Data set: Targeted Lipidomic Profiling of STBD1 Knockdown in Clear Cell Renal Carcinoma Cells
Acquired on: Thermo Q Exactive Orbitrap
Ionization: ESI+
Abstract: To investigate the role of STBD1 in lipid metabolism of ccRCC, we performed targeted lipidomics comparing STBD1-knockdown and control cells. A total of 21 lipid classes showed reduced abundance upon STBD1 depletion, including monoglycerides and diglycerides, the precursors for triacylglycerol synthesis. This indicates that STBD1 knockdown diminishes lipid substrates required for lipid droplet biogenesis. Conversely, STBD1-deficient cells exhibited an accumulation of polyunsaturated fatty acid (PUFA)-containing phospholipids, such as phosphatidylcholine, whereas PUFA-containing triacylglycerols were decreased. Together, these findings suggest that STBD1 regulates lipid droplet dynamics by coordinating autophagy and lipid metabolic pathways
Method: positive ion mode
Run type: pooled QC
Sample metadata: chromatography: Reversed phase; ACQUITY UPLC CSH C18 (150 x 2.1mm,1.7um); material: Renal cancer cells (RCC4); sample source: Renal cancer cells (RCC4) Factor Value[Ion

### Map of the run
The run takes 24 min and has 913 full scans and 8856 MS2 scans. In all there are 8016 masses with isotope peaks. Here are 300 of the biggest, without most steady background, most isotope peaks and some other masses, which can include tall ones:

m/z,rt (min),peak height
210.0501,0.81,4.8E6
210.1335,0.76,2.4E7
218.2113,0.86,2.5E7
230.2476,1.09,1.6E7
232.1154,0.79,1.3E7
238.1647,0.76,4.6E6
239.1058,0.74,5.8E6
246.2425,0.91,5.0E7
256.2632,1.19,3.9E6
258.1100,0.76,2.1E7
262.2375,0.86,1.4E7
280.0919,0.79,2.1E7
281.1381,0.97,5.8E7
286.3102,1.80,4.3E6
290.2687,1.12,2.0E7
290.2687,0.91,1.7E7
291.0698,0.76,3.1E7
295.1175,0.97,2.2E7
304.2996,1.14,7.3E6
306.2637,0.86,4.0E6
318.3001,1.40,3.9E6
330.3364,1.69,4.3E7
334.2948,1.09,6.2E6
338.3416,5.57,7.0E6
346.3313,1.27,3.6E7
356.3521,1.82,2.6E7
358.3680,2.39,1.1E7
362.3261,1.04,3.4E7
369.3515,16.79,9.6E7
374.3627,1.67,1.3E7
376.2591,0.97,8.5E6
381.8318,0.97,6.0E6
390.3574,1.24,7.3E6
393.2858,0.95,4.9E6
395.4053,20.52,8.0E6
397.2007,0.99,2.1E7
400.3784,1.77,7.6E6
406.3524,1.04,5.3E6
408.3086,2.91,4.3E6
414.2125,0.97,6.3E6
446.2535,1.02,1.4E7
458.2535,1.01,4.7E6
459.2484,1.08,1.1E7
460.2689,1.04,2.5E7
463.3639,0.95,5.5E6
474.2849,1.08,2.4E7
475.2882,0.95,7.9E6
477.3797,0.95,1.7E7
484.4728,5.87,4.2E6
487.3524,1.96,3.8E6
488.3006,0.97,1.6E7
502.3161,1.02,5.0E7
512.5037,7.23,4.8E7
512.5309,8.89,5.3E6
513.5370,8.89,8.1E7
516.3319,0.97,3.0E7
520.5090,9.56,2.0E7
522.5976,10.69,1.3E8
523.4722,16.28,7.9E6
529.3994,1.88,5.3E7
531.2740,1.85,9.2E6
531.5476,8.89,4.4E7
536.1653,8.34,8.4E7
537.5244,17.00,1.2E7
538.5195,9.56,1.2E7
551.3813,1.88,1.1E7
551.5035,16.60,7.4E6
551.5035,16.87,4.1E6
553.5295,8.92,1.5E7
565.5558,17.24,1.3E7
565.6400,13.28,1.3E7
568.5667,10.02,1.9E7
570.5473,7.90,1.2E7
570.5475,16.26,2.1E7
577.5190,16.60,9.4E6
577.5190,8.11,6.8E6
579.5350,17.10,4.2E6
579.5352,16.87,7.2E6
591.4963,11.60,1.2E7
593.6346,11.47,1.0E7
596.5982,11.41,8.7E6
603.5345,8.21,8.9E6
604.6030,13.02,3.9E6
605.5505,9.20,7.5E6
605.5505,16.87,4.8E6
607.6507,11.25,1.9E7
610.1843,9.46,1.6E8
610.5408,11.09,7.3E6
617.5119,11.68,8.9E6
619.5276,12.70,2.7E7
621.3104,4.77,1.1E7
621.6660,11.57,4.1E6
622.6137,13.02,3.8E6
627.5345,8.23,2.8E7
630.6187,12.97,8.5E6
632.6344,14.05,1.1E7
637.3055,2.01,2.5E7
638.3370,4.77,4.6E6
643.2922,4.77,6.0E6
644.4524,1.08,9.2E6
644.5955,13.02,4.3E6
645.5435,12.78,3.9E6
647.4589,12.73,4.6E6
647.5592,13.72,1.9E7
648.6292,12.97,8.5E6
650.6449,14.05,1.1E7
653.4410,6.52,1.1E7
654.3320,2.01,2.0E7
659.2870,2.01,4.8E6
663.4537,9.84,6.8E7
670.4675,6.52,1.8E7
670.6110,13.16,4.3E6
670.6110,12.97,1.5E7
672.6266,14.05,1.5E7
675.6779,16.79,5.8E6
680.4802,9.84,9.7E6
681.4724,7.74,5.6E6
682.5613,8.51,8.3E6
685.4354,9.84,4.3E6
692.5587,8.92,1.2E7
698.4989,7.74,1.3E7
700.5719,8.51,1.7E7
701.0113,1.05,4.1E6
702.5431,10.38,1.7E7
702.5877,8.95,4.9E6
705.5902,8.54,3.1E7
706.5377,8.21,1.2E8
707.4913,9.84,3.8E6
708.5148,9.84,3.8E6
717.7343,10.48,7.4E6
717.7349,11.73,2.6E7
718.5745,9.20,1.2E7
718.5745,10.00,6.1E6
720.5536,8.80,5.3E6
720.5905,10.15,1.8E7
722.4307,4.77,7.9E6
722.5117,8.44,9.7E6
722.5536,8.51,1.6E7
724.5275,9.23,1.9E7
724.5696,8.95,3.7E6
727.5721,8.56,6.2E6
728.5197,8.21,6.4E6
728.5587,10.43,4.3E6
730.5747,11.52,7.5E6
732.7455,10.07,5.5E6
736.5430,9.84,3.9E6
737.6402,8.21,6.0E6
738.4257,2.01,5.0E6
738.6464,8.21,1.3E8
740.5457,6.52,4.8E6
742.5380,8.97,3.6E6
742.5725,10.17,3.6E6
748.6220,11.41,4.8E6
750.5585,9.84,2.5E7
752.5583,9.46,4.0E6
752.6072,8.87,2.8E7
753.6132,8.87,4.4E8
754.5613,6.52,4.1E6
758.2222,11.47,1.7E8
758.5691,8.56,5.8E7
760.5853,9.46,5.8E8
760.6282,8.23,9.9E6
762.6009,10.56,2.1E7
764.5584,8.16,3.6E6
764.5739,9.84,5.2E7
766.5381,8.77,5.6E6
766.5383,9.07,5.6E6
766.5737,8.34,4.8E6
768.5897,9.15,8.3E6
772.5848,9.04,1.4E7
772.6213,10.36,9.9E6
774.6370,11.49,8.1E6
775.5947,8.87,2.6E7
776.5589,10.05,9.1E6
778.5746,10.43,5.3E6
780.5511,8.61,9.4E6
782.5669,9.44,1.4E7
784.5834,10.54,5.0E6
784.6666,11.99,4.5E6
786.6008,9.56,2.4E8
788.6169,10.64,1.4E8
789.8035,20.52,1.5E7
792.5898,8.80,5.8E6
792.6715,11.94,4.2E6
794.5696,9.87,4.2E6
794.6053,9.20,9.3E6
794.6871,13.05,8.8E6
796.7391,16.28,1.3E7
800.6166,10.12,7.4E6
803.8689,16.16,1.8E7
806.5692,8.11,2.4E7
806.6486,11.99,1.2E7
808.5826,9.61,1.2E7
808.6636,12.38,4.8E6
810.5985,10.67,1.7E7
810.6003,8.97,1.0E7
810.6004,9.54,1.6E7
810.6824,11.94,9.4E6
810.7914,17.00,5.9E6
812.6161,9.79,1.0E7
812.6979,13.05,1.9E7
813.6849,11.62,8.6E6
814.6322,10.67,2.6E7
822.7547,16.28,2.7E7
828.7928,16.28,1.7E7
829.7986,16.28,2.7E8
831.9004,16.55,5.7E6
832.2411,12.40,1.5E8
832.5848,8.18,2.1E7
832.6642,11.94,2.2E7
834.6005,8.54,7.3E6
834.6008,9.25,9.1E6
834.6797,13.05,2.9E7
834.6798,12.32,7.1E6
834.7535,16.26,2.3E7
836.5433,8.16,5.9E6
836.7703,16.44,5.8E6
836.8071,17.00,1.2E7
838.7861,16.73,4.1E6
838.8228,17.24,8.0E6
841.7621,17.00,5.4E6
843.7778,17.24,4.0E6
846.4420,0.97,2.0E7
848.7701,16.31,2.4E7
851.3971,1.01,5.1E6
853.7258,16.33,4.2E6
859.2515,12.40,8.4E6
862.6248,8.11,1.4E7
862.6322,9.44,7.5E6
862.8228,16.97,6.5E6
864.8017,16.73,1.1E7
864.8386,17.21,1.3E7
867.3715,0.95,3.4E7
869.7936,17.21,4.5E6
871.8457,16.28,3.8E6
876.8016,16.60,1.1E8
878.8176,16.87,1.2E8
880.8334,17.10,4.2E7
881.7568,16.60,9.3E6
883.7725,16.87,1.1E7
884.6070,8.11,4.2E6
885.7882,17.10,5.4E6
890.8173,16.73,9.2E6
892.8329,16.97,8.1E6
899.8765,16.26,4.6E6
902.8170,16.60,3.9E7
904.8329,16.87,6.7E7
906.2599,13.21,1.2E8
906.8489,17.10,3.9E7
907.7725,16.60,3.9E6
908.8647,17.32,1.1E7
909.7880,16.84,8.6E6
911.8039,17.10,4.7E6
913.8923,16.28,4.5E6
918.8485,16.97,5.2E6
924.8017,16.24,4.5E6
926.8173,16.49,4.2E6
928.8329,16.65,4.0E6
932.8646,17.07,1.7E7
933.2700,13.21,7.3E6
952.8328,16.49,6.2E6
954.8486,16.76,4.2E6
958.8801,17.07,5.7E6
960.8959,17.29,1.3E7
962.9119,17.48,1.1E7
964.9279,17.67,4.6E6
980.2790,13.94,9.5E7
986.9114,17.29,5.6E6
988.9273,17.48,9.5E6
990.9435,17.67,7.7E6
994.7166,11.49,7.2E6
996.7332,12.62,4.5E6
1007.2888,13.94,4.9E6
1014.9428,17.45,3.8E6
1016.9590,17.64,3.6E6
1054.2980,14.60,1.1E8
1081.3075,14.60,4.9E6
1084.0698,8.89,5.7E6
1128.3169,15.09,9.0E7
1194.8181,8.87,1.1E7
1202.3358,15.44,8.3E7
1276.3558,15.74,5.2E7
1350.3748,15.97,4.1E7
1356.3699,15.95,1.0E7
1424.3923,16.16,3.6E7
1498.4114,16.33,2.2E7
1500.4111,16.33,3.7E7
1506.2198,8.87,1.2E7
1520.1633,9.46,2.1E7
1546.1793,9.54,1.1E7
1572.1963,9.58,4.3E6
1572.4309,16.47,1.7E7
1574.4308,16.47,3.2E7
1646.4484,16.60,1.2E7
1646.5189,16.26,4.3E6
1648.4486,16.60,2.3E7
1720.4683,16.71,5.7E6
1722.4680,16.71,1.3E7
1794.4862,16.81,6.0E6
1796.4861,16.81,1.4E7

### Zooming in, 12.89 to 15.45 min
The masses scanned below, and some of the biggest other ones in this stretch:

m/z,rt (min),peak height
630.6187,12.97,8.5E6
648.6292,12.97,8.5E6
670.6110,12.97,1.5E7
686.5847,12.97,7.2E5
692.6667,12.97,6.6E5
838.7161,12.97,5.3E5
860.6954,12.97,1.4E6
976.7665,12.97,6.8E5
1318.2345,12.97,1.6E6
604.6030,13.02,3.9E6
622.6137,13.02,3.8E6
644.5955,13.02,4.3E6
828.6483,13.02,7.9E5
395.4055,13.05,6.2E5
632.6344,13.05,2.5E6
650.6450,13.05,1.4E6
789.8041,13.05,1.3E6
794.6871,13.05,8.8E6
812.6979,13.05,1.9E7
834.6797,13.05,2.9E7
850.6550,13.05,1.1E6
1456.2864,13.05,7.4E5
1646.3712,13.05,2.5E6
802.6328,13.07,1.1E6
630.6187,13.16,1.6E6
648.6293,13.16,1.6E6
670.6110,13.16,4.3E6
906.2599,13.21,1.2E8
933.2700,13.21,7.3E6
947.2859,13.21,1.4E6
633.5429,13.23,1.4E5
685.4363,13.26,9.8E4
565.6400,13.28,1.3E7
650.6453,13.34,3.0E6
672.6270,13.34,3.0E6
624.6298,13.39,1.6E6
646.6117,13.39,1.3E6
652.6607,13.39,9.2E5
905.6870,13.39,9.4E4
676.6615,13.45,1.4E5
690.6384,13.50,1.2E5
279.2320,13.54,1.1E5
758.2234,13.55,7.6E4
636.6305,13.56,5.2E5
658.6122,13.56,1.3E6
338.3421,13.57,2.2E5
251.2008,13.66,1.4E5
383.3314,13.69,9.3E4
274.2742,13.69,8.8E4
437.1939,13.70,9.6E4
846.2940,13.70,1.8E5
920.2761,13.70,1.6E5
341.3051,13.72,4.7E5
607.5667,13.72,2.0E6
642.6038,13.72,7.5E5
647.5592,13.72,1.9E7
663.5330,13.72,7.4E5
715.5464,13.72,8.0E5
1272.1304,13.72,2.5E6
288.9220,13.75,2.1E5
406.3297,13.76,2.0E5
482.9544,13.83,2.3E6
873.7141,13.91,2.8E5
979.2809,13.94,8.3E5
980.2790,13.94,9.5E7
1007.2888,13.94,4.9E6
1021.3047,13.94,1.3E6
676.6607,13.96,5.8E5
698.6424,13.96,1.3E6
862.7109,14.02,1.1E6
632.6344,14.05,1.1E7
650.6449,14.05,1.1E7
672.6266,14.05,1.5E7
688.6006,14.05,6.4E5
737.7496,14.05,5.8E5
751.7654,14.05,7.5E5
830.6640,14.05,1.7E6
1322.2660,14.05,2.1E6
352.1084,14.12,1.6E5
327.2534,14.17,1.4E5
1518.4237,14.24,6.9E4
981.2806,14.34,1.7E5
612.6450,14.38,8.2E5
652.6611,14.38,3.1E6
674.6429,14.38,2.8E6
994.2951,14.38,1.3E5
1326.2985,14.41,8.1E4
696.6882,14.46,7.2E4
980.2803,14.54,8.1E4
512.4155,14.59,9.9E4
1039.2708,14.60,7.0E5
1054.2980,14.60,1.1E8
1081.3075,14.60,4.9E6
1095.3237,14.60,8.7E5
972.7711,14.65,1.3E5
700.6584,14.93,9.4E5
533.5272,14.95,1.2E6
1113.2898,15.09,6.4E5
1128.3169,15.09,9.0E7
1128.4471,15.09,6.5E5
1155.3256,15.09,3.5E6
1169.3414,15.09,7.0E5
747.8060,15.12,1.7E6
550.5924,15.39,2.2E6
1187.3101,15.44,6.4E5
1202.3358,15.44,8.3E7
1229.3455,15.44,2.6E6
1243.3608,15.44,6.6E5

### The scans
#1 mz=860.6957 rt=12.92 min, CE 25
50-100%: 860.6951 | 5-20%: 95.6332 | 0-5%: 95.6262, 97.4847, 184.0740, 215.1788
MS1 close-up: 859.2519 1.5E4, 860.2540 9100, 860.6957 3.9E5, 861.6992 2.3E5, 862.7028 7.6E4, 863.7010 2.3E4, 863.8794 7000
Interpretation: Composition C50H95NNaO8+; not identified further. Another ion of the same compound would help confirm this.

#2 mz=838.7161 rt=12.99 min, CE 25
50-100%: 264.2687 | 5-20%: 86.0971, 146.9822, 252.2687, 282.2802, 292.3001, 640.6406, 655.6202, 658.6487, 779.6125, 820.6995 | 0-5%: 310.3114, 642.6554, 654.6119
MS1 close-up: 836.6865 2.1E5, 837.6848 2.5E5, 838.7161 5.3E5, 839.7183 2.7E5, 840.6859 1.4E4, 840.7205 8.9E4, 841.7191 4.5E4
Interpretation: Lipid: HexCer 18:1;O2/26:1 (C50H95NO8, [M+H]+).
Peak assignments:
  640.6406 C44H82NO+
  282.2802 C18H36NO+

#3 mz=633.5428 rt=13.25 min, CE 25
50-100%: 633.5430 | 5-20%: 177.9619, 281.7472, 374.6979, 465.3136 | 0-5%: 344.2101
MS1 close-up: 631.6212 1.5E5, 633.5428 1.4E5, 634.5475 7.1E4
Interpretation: Reads as inorganic or metal-containing ion. Estimated probability 0.65.

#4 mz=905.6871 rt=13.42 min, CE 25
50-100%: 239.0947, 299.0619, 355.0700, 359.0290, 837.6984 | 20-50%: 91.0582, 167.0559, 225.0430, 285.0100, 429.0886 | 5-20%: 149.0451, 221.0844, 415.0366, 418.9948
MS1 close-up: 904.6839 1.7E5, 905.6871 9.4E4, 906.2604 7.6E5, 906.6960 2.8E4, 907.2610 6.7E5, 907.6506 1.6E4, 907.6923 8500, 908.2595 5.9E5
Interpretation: Reads as siloxane background ion. Estimated probability 0.95.

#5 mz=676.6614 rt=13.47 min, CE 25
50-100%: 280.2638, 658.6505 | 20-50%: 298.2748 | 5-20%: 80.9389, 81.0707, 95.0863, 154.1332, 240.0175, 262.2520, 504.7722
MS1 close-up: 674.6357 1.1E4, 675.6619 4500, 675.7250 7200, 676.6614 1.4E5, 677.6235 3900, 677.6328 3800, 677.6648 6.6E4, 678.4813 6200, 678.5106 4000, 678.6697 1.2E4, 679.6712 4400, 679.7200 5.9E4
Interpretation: Ion C44H86NO3+, likely [M+H]+ of C44H85NO3; structure open. Estimated probability 0.89.
Peak assignments:
  658.6505 C44H84NO2+
  298.2748 C18H36NO2+
  280.2638 C18H34NO+
  95.0863 C7H11+
  81.0707 C6H9+

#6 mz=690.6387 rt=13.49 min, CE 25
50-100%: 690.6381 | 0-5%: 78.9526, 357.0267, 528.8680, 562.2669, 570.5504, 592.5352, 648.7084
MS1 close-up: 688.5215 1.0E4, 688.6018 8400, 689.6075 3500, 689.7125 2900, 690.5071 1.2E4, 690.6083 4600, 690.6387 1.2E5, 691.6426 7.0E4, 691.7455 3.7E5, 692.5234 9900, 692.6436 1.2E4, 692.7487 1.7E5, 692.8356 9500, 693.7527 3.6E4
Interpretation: Reads as inorganic or metal-containing ion. Estimated probability 0.65.

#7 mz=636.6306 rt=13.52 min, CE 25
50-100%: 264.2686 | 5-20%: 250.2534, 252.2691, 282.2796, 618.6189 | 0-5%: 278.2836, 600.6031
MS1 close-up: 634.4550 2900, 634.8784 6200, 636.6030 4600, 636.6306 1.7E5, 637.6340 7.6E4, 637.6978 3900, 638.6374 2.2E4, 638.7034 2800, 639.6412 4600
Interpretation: [M+H]+ of Cer 18:1;O2/23:0, C41H81NO3 (rule-based lipid annotation).
Peak assignments:
  282.2796 C18H36NO+
  252.2691 C17H34N+
  250.2534 C17H32N+

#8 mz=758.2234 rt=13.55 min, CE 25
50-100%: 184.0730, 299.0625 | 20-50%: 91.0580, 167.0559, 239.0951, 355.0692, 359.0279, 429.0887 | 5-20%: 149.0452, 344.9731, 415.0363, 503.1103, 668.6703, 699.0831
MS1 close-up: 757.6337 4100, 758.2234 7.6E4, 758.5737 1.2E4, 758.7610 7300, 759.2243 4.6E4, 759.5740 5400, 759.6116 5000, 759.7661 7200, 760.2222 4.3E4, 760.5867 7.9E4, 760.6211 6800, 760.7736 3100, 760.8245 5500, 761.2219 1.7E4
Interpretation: Reads as siloxane background ion. Estimated probability 0.95.

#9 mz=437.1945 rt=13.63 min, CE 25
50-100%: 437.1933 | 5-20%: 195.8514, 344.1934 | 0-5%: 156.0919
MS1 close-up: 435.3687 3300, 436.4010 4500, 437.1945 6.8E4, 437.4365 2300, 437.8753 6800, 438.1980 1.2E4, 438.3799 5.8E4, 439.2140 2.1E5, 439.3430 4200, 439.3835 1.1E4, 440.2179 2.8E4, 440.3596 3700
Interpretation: Best ion formula, uncertain: C24H30NaO6+. Another ion of the same compound would help confirm this.

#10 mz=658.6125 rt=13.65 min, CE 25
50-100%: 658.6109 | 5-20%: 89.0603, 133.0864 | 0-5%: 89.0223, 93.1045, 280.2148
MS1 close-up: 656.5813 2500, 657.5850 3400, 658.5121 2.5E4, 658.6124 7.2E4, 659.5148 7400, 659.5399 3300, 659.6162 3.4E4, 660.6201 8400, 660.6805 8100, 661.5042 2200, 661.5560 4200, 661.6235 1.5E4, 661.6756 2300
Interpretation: Comes out with scan 7, and the two masses fit one molecule, C41H81NO3, as [M+H]+ there and [M+Na]+ here. A weak lead: Cer 41:1;O2, C41H81NO3, [M+Na]+. Another ion of the same compound would help confirm this. Estimated probability 0.67.

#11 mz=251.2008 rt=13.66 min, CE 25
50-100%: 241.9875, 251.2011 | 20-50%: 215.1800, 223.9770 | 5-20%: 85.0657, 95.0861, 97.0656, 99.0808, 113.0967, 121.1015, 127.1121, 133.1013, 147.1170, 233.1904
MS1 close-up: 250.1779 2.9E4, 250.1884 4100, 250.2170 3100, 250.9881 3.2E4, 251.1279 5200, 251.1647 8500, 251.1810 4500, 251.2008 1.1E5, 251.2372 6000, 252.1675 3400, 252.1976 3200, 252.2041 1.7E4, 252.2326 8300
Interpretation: Composition C16H27O2+; not identified further.

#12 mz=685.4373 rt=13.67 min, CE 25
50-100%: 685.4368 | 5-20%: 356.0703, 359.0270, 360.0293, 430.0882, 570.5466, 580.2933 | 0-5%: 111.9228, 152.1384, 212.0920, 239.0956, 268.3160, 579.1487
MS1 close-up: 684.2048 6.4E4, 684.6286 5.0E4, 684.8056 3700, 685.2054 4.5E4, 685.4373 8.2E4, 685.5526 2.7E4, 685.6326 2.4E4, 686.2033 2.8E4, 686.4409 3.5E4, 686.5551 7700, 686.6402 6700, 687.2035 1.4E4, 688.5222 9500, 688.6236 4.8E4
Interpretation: Composition C42H63NaO4P+; not identified further. Another ion of the same compound would help confirm this. The spectrum may be mixed.

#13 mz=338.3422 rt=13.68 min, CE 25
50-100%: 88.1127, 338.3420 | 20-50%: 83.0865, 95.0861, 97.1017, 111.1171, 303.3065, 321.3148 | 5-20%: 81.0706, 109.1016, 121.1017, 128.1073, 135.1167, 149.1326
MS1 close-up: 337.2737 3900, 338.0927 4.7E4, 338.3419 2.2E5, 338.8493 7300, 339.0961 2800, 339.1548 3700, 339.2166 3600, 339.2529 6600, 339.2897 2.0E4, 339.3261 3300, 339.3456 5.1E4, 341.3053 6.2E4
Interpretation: Ion C22H44NO+, likely [M+H]+ of C22H43NO; structure open. Estimated probability 0.92. Likely class: Fatty Acyls.
Peak assignments:
  338.3420 precursor
  303.3065 C22H39+
  149.1326 C11H17+
  135.1167 C10H15+
  128.1073 C7H14NO+
  121.1017 C9H13+
  111.1171 C8H15+
  109.1016 C8H13+
  97.1017 C7H13+
  95.0861 C7H11+
  88.1127 C5H14N+
  83.0865 C6H11+
  81.0706 C6H9+

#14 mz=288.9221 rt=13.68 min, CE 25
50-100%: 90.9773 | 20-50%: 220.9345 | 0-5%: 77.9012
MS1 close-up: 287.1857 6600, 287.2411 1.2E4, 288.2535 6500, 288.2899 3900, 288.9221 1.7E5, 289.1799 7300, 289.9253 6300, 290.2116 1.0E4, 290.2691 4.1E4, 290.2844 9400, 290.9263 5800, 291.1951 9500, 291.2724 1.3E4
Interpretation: Reads as inorganic or metal-containing ion. A better scan would help confirm this. Estimated probability 0.78.

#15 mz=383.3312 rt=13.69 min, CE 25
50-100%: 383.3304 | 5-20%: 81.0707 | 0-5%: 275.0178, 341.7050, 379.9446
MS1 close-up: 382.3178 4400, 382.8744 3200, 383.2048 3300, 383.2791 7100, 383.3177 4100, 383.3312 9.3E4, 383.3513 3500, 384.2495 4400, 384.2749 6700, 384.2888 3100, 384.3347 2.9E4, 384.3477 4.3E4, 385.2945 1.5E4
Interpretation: Best ion formula, uncertain: C27H43O+.

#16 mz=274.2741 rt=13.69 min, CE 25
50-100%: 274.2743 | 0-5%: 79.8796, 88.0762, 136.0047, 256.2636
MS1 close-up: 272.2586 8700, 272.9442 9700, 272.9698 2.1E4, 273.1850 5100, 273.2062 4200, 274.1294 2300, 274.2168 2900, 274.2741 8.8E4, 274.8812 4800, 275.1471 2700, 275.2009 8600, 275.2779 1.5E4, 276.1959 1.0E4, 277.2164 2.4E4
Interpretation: Composition C16H36NO2+; not identified further.

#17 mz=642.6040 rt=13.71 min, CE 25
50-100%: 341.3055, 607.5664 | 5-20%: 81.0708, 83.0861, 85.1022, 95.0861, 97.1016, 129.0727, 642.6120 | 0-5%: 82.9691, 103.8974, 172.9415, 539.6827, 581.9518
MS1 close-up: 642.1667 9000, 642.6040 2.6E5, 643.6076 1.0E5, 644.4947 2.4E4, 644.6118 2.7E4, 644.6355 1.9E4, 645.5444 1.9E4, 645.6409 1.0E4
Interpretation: diacylglycerol; DG 18:0_18:0; C39H76O5; [M+NH4]+.
Peak assignments:
  642.6120 precursor
  341.3055 C21H41O3+
  97.1016 C7H13+
  95.0861 C7H11+
  85.1022 C6H13+
  83.0861 C6H11+
  81.0708 C6H9+

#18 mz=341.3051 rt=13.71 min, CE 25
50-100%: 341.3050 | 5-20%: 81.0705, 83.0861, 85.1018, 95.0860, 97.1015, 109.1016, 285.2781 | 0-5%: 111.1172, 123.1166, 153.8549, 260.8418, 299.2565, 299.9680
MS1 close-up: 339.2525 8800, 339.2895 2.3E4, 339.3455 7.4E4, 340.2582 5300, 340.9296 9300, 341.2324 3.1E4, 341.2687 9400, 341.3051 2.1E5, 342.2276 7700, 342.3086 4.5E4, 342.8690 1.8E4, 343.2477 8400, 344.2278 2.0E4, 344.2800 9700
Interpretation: Probably MG 18:0, C21H42O4, as [M+H-H2O]+. Estimated probability 0.87.
Peak assignments:
  341.3050 precursor
  123.1166 C9H15+
  111.1172 C8H15+
  109.1016 C8H13+
  97.1015 C7H13+
  95.0860 C7H11+
  85.1018 C6H13+
  83.0861 C6H11+
  81.0705 C6H9+

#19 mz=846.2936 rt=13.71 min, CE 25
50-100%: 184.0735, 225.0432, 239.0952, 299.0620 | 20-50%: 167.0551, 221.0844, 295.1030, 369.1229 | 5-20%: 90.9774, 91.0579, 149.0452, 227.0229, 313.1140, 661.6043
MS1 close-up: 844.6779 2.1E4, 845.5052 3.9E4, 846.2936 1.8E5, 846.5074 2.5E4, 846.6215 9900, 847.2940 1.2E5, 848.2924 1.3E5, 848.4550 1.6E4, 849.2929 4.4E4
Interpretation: Reads as siloxane background ion. Estimated probability 0.95.

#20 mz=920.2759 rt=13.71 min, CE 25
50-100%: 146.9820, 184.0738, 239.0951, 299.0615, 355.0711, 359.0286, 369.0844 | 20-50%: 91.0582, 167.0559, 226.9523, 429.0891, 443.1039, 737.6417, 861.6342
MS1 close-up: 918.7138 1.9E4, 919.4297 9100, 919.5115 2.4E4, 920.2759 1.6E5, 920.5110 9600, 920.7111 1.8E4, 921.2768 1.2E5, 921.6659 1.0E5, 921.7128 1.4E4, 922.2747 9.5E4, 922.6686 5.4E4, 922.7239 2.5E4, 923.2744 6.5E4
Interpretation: Reads as siloxane background ion. Estimated probability 0.95.

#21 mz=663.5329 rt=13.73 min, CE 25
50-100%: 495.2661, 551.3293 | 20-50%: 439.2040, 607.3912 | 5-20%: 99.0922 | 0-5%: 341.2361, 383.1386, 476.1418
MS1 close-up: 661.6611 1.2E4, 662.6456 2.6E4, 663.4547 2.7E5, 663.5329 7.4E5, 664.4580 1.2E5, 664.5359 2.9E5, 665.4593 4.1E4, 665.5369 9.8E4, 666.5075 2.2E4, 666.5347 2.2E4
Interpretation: Appears at about the same time as scan 17, and together they fit one molecule, C39H76O5, as [M+NH4]+ there and [M+K]+ here. That would make the ion C39H76KO5+.

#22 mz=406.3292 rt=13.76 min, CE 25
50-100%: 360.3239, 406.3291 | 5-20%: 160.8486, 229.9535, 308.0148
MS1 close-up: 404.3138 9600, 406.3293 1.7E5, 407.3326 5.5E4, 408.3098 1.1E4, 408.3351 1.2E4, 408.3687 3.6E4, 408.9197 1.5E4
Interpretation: Best ion formula, uncertain: C23H45NNaO3+.

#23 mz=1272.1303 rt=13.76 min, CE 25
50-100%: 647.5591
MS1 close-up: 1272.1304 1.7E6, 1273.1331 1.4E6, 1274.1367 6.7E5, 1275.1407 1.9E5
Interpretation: Appears at about the same time as scan 17, and together they fit one molecule, C39H76O5, as [M+NH4]+ there and [2M+Na]+ here. So this ion is probably C78H152NaO10+.

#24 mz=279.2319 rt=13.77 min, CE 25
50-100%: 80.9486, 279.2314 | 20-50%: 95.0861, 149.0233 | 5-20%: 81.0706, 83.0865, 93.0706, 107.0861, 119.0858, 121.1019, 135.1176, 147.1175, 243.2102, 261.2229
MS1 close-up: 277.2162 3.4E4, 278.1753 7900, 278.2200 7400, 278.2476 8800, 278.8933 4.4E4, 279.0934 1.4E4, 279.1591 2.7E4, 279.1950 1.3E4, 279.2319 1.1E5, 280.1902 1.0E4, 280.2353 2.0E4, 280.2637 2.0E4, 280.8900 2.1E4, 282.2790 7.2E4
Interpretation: Losses from the precursor: H2O to 261.2229. Small ions: 147.1175 C11H15+, 135.1176 C10H15+, 121.1019 C9H13+, 119.0858 C9H11+, 107.0861 C8H11+, 95.0861 C7H11+, 93.0706 C7H9+, 81.0706 C6H9+.

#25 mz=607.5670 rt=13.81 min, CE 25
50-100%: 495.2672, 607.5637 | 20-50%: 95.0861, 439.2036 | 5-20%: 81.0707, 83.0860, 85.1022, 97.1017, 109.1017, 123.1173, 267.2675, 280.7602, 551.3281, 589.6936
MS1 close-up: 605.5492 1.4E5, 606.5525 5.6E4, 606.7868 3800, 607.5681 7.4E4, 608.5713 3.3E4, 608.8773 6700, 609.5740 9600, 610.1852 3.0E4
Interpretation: Comes out with scan 17, and the two masses fit one molecule, C39H76O5, as [M+NH4]+ there and [M+H-H2O]+ here. Without that clue: Small ions: 123.1173 C9H15+, 109.1017 C8H13+, 97.1017 C7H13+, 95.0861 C7H11+, 83.0860 C6H11+, 81.0707 C6H9+.

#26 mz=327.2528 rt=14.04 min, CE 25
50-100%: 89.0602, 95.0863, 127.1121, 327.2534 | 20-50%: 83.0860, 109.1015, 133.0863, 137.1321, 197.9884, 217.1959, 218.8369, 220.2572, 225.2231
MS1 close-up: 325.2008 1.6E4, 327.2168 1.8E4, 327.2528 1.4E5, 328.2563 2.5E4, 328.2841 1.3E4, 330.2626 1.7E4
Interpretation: Best ion formula, uncertain: C19H35O4+. Estimated probability 0.75.
Peak assignments:
  327.2534 precursor
  225.2231 C15H29O+
  217.1959 C16H25+
  127.1121 C8H15O+
  109.1015 C8H13+
  95.0863 C7H11+
  83.0860 C6H11+

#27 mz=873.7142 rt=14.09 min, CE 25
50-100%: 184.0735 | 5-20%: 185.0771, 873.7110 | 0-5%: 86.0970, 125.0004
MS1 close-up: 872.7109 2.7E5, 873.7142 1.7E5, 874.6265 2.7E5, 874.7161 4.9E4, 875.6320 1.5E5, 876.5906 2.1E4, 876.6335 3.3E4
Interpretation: Lipid PC 42:1 (C50H98NO8P, [M+H]+); chains and positions are not fixed. The selected precursor is its M+1 isotope peak. Estimated probability 0.93.

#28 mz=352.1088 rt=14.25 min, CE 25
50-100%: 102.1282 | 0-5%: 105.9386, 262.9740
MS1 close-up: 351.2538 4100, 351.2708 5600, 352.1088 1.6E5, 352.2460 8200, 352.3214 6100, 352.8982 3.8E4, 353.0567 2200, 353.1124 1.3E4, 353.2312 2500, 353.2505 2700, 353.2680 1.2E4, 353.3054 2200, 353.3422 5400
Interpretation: Ranked ion formulas (unconfirmed): C9H22NO13+, score 0.56. Small ions: 102.1282 C6H16N+.

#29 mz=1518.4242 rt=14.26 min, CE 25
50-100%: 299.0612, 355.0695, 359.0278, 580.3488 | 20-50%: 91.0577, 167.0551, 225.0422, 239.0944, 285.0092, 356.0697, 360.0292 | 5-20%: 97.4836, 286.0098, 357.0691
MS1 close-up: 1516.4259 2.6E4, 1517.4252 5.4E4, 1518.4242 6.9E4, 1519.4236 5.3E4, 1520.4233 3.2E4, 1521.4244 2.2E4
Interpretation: Reads as siloxane background ion. Estimated probability 0.95.

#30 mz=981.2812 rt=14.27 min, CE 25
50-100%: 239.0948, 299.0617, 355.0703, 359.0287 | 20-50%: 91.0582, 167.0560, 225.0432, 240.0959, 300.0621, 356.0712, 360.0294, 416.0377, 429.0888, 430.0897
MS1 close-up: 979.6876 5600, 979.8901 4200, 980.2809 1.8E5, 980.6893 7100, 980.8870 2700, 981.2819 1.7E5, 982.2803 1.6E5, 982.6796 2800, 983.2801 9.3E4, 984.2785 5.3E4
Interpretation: Reads as siloxane background ion. Estimated probability 0.95.

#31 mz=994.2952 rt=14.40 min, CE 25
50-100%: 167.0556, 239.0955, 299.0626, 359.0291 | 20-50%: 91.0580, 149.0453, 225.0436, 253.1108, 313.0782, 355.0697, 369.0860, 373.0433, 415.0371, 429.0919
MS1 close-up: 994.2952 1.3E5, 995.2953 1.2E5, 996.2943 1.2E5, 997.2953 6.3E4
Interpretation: Reads as siloxane background ion. Estimated probability 0.95.

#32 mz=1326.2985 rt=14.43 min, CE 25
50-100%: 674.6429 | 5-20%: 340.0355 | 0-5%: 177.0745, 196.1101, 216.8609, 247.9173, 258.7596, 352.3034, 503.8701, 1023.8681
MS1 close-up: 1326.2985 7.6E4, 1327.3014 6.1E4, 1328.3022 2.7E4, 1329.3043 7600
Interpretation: Best ion formula, uncertain: C84H170N2NaO6+. Another ion of the same compound would help confirm this. Much of the strong signal is not assigned to this ion.

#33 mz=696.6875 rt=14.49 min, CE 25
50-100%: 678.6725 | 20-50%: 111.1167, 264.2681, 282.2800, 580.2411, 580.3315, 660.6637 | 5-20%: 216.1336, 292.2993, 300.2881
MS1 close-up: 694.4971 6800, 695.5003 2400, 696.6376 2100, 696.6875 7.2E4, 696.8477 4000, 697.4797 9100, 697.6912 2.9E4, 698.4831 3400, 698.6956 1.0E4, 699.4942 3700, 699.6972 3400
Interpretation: Best ion formula, uncertain: C44H90NO4+. The call may need more than this one scan.

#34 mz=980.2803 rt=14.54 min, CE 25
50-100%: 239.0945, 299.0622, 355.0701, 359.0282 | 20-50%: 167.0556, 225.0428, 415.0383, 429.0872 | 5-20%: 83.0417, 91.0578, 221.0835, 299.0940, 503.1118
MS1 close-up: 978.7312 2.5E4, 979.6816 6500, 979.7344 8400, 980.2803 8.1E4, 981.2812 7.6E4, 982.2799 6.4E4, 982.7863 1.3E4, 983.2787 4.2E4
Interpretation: Reads as siloxane background ion. Estimated probability 0.95.

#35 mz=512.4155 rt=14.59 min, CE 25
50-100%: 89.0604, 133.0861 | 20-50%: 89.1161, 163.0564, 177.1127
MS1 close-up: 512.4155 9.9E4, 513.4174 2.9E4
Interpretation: Ion C26H58NO8+, likely [M+NH4]+ of C26H54O8; structure open. Estimated probability 0.75.
Peak assignments:
  177.1127 C8H17O4+
  133.0861 C6H13O3+
  89.0604 C4H9O2+
Structure candidates for C26H54O8 [M+NH4]+, most likely first:
  Dodecylheptaglycol, CCCCCCCCCCCCOCCOCCOCCOCCOCCOCCOCCO (0.35)
  other (0.65)

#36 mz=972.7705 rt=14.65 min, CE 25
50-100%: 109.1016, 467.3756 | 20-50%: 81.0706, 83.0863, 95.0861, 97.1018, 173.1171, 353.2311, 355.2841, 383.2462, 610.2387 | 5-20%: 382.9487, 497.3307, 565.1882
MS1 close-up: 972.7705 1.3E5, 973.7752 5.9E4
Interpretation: Small ions: 109.1016 C8H13+, 97.1018 C7H13+, 95.0861 C7H11+, 83.0863 C6H11+, 81.0706 C6H9+.

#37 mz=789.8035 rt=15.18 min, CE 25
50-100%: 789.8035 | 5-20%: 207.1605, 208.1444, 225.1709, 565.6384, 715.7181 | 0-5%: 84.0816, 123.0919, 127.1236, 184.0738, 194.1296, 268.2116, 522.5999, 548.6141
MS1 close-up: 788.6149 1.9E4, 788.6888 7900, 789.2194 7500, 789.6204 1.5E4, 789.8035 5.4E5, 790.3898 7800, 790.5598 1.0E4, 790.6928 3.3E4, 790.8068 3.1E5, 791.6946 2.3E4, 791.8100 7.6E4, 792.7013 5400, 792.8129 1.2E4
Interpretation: Small ions: 127.1236 C7H15N2+, 123.0919 C7H11N2+, 84.0816 C5H10N+. Possible markers: 84.0816 (lysine or pipecolate immonium).

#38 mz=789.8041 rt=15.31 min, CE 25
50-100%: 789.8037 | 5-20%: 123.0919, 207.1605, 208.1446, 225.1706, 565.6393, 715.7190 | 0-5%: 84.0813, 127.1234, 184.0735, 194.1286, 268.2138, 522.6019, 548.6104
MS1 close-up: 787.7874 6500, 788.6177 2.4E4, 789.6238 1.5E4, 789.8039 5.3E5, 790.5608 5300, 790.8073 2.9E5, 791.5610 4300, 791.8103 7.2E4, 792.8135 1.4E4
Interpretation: Small ions: 127.1234 C7H15N2+, 123.0919 C7H11N2+, 84.0813 C5H10N+. Possible markers: 84.0813 (lysine or pipecolate immonium).

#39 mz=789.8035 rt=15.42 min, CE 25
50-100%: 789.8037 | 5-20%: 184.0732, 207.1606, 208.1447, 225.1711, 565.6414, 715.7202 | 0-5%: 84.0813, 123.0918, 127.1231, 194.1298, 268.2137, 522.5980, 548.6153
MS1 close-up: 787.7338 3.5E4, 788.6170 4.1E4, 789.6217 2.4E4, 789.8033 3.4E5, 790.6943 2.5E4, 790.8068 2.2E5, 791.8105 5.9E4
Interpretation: Small ions: 127.1231 C7H15N2+, 123.0918 C7H11N2+, 84.0813 C5H10N+.

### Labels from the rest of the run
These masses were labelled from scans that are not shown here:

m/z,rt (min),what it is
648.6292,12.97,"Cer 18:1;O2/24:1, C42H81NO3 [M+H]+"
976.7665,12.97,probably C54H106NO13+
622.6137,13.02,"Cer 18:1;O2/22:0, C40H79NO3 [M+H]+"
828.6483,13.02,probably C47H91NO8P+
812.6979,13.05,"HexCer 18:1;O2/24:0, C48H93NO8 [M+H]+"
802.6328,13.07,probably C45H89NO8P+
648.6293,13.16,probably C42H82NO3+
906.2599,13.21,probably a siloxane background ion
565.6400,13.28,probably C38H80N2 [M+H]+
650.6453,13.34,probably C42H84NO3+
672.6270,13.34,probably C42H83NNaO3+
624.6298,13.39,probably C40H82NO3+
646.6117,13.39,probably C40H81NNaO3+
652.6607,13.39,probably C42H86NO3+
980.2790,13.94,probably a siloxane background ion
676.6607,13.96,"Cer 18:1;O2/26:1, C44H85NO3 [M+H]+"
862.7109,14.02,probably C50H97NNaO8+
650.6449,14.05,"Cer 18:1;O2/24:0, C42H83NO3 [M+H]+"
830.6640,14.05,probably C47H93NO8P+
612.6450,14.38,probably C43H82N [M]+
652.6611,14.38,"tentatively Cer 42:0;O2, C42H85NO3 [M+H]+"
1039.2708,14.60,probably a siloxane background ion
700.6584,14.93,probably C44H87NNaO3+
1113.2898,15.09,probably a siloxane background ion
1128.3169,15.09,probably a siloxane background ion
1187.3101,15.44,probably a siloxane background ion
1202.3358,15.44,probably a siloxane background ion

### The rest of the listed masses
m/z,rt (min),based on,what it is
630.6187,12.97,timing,probably [M+H-H2O]+ of the molecule that gives 648.6292 (Cer 18:1;O2/24:1)
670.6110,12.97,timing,probably [M+Na]+ of the molecule that gives 648.6292 (Cer 18:1;O2/24:1)
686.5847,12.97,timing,probably [M+K]+ of the molecule that gives 648.6292 (Cer 18:1;O2/24:1)
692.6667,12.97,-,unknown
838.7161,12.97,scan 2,"HexCer 18:1;O2/26:1, C50H95NO8 [M+H]+"
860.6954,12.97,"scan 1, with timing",probably [M+Na]+ of the molecule that gives 838.7161 (HexCer 18:1;O2/26:1)
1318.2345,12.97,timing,probably [2M+Na]+ of the molecule that gives 648.6292 (Cer 18:1;O2/24:1)
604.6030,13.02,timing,probably [M+H-H2O]+ of the molecule that gives 622.6137 (Cer 18:1;O2/22:0)
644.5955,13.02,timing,probably [M+Na]+ of the molecule that gives 622.6137 (Cer 18:1;O2/22:0)
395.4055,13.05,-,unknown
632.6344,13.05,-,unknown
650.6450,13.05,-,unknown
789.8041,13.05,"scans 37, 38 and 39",unknown
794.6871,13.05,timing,probably [M+H-H2O]+ of the molecule that gives 812.6979 (HexCer 18:1;O2/24:0)
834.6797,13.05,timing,probably [M+Na]+ of the molecule that gives 812.6979 (HexCer 18:1;O2/24:0)
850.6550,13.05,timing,probably [M+K]+ of the molecule that gives 812.6979 (HexCer 18:1;O2/24:0)
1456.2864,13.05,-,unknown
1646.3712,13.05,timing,probably [2M+Na]+ of the molecule that gives 812.6979 (HexCer 18:1;O2/24:0)
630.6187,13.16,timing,probably [M+H-H2O]+ of the molecule that gives 648.6293 (C42H81NO3)
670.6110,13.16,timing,probably [M+Na]+ of the molecule that gives 648.6293 (C42H81NO3)
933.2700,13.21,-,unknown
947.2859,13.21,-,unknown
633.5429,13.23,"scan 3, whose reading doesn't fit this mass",unknown
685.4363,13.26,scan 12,probably C42H63NaO4P+ (the spectrum may be mixed)
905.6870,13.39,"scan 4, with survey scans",probably an isotope peak of 904.6837
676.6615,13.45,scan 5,probably C44H85NO3 [M+H]+
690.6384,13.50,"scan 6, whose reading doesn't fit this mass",unknown
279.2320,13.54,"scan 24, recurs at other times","unknown (perhaps background, or a peak's tail)"
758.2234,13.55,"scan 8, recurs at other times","probably a siloxane background ion (perhaps background, or a peak's tail)"
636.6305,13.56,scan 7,"Cer 18:1;O2/23:0, C41H81NO3 [M+H]+"
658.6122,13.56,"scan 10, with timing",probably [M+Na]+ of the molecule that gives 636.6305 (Cer 18:1;O2/23:0)
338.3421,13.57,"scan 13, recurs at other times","probably C22H43NO [M+H]+ (perhaps background, or a peak's tail)"
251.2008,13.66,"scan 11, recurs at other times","probably C16H27O2+ (perhaps background, or a peak's tail)"
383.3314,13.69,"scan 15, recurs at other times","tentatively C27H43O+ (perhaps background, or a peak's tail)"
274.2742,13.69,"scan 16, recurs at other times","probably C16H36NO2+ (perhaps background, or a peak's tail)"
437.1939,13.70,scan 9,tentatively C24H30NaO6+
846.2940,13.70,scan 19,probably a siloxane background ion
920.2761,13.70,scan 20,probably a siloxane background ion
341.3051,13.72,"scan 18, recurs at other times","likely MG 18:0, C21H42O4 [M+H-H2O]+ (perhaps background, or a peak's tail)"
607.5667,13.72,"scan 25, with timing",probably [M+H-H2O]+ of the molecule that gives 642.6038 (DG 18:0_18:0)
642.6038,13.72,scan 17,"DG 18:0_18:0, C39H76O5 [M+NH4]+"
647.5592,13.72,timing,probably [M+Na]+ of the molecule that gives 642.6038 (DG 18:0_18:0)
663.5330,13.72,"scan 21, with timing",probably [M+K]+ of the molecule that gives 642.6038 (DG 18:0_18:0)
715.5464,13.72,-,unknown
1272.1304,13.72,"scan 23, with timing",probably [2M+Na]+ of the molecule that gives 642.6038 (DG 18:0_18:0)
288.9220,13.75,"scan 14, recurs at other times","probably an inorganic or metal-containing ion (perhaps background, or a peak's tail)"
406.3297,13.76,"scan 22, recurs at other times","tentatively C23H45NNaO3+ (perhaps background, or a peak's tail)"
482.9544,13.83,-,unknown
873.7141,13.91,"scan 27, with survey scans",probably an isotope peak of 872.7109
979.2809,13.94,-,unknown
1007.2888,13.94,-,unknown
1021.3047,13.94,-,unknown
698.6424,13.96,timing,probably [M+Na]+ of the molecule that gives 676.6607 (Cer 18:1;O2/26:1)
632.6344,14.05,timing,probably [M+H-H2O]+ of the molecule that gives 650.6449 (Cer 18:1;O2/24:0)
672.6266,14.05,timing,probably [M+Na]+ of the molecule that gives 650.6449 (Cer 18:1;O2/24:0)
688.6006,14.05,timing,probably [M+K]+ of the molecule that gives 650.6449 (Cer 18:1;O2/24:0)
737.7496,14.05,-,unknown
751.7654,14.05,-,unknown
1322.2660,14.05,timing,probably [2M+Na]+ of the molecule that gives 650.6449 (Cer 18:1;O2/24:0)
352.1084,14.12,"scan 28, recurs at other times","unknown (perhaps background, or a peak's tail)"
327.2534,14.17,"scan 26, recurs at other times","tentatively C19H35O4+ (perhaps background, or a peak's tail)"
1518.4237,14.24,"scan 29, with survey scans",probably an isotope peak of 1517.4254
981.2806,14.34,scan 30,probably a siloxane background ion
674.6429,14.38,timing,probably [M+Na]+ of the molecule that gives 652.6611 (tentatively Cer 42:0;O2)
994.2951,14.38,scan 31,probably a siloxane background ion
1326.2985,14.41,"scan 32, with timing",probably [2M+Na]+ of the molecule that gives 652.6611 (tentatively Cer 42:0;O2)
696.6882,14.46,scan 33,tentatively C44H90NO4+
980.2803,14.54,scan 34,probably a siloxane background ion
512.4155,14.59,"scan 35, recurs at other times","probably C26H54O8 [M+NH4]+ (perhaps background, or a peak's tail)"
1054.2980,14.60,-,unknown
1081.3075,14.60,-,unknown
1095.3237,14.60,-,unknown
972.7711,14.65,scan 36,unknown
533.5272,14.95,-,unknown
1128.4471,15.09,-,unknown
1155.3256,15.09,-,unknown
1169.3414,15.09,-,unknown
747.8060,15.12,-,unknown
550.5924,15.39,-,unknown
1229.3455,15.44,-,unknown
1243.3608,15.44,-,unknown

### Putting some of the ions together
- At 12.97 min, 2 masses probably come from one molecule, HexCer 18:1;O2/26:1 (C50H95NO8): 838.7161 [M+H]+ and 860.6954 [M+Na]+.
- At 12.97 min, 5 masses probably come from one molecule, Cer 18:1;O2/24:1 (C42H81NO3): 648.6292 [M+H]+, 670.6110 [M+Na]+, 686.5847 [M+K]+, 630.6187 [M+H-H2O]+ and 1318.2345 [2M+Na]+.
- At 13.02 min, 3 masses probably come from one molecule, Cer 18:1;O2/22:0 (C40H79NO3): 622.6137 [M+H]+, 644.5955 [M+Na]+ and 604.6030 [M+H-H2O]+.
- At 13.05 min, 5 masses probably come from one molecule, HexCer 18:1;O2/24:0 (C48H93NO8): 812.6979 [M+H]+, 834.6797 [M+Na]+, 850.6550 [M+K]+, 794.6871 [M+H-H2O]+ and 1646.3712 [2M+Na]+.
- At 13.16 min, 3 masses probably come from one molecule, C42H81NO3: 648.6293 [M+H]+, 670.6110 [M+Na]+ and 630.6187 [M+H-H2O]+.
- At 13.56 min, 2 masses probably come from one molecule, Cer 18:1;O2/23:0 (C41H81NO3): 636.6305 [M+H]+ and 658.6122 [M+Na]+.
- At 13.72 min, 5 masses probably come from one molecule, DG 18:0_18:0 (C39H76O5): 642.6038 [M+NH4]+, 647.5592 [M+Na]+, 663.5330 [M+K]+, 607.5667 [M+H-H2O]+ and 1272.1304 [2M+Na]+.
- At 13.96 min, 2 masses probably come from one molecule, Cer 18:1;O2/26:1 (C44H85NO3): 676.6607 [M+H]+ and 698.6424 [M+Na]+.
- At 14.05 min, 5 masses probably come from one molecule, Cer 18:1;O2/24:0 (C42H83NO3): 650.6449 [M+H]+, 672.6266 [M+Na]+, 688.6006 [M+K]+, 632.6344 [M+H-H2O]+ and 1322.2660 [2M+Na]+.
- At 14.38 min, 3 masses probably come from one molecule, tentatively Cer 42:0;O2 (C42H85NO3): 652.6611 [M+H]+, 674.6429 [M+Na]+ and 1326.2985 [2M+Na]+.